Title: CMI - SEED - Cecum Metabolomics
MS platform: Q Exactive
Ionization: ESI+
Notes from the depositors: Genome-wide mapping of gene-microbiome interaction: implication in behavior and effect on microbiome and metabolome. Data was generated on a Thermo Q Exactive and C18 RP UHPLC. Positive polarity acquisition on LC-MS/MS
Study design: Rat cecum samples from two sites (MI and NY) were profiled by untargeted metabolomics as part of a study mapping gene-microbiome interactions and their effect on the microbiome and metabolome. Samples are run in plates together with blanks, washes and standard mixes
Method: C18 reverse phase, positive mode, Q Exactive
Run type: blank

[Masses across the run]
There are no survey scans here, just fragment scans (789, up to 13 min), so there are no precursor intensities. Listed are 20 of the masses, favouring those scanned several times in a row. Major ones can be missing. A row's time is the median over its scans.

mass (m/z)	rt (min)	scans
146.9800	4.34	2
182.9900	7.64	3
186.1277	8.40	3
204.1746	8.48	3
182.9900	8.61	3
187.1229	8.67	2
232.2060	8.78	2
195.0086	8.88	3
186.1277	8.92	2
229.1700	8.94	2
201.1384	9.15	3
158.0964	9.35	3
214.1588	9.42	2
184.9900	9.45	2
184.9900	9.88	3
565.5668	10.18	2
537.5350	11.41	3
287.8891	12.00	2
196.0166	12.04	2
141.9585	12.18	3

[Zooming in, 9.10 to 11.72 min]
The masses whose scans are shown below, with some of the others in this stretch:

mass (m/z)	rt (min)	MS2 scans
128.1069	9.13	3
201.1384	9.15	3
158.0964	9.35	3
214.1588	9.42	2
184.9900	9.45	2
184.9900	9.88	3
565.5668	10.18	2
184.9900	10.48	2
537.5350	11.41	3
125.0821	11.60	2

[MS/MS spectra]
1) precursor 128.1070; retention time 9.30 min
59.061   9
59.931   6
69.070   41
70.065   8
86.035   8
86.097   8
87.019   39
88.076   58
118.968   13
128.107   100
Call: Ion formula C7H14NO+; adduct and structure open. Estimated probability 0.99.
Annotated peaks:
128.107 C7H14NO+ (precursor)
88.076 C4H10NO+
86.097 C5H12N+
70.065 C4H8N+
69.070 C5H9+
Chance of each structure for C7H13NO [M+H]+:
1-acetylpiperidine, CC(=O)N1CCCCC1 (12%)
other (88%)

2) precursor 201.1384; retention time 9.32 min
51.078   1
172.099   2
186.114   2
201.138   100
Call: C13H17N2+; most likely C13H16N2 as [M+H]+. No structure assigned. Estimated probability 0.92.
Annotated peaks:
201.138 C13H17N2+ (precursor)
186.114 C12H14N2+•
172.099 C11H12N2+•
Chance of each structure:
8-ethyl-2,4-dimethylquinolin-5-amine, CCc1ccc(N)c2c(C)cc(C)nc12 as [M+H]+ (5%)
8-ethyl-2,3-dimethylquinolin-5-amine, CCc1ccc(N)c2cc(C)c(C)nc12 as [M+H]+ (5%)
CCc1c(CO)[nH]c2ccc(N(C)C)cc12 as [M+H-H2O]+ (in silico) (3%)
other (87%)

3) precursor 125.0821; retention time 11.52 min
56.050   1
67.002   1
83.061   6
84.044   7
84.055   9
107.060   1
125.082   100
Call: Ion formula C5H9N4+; adduct and structure open. Estimated probability 1.00.
Annotated peaks:
125.082 C5H9N4+ (precursor)
84.055 C3H6N3+
83.061 C4H7N2+
56.050 C3H6N+

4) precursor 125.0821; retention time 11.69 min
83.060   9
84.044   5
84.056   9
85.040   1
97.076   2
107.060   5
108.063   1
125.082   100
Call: Ion formula C5H9N4+; adduct and structure open. Estimated probability 1.00.
Annotated peaks:
125.082 C5H9N4+ (precursor)
84.056 C3H6N3+
83.060 C4H7N2+

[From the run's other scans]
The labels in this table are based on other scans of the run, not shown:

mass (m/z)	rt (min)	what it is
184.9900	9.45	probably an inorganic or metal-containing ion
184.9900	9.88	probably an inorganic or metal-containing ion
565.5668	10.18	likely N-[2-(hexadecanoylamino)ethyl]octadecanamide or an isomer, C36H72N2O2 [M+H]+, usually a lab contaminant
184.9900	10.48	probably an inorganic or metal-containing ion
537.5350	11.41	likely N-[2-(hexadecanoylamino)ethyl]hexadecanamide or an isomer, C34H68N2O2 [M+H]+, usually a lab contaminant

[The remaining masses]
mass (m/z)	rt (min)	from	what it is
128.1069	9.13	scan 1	C7H14NO+
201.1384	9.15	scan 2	probably C13H16N2 [M+H]+
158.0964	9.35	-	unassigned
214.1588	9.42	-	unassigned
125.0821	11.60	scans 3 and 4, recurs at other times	C5H9N4+ (perhaps background, or a peak's tail)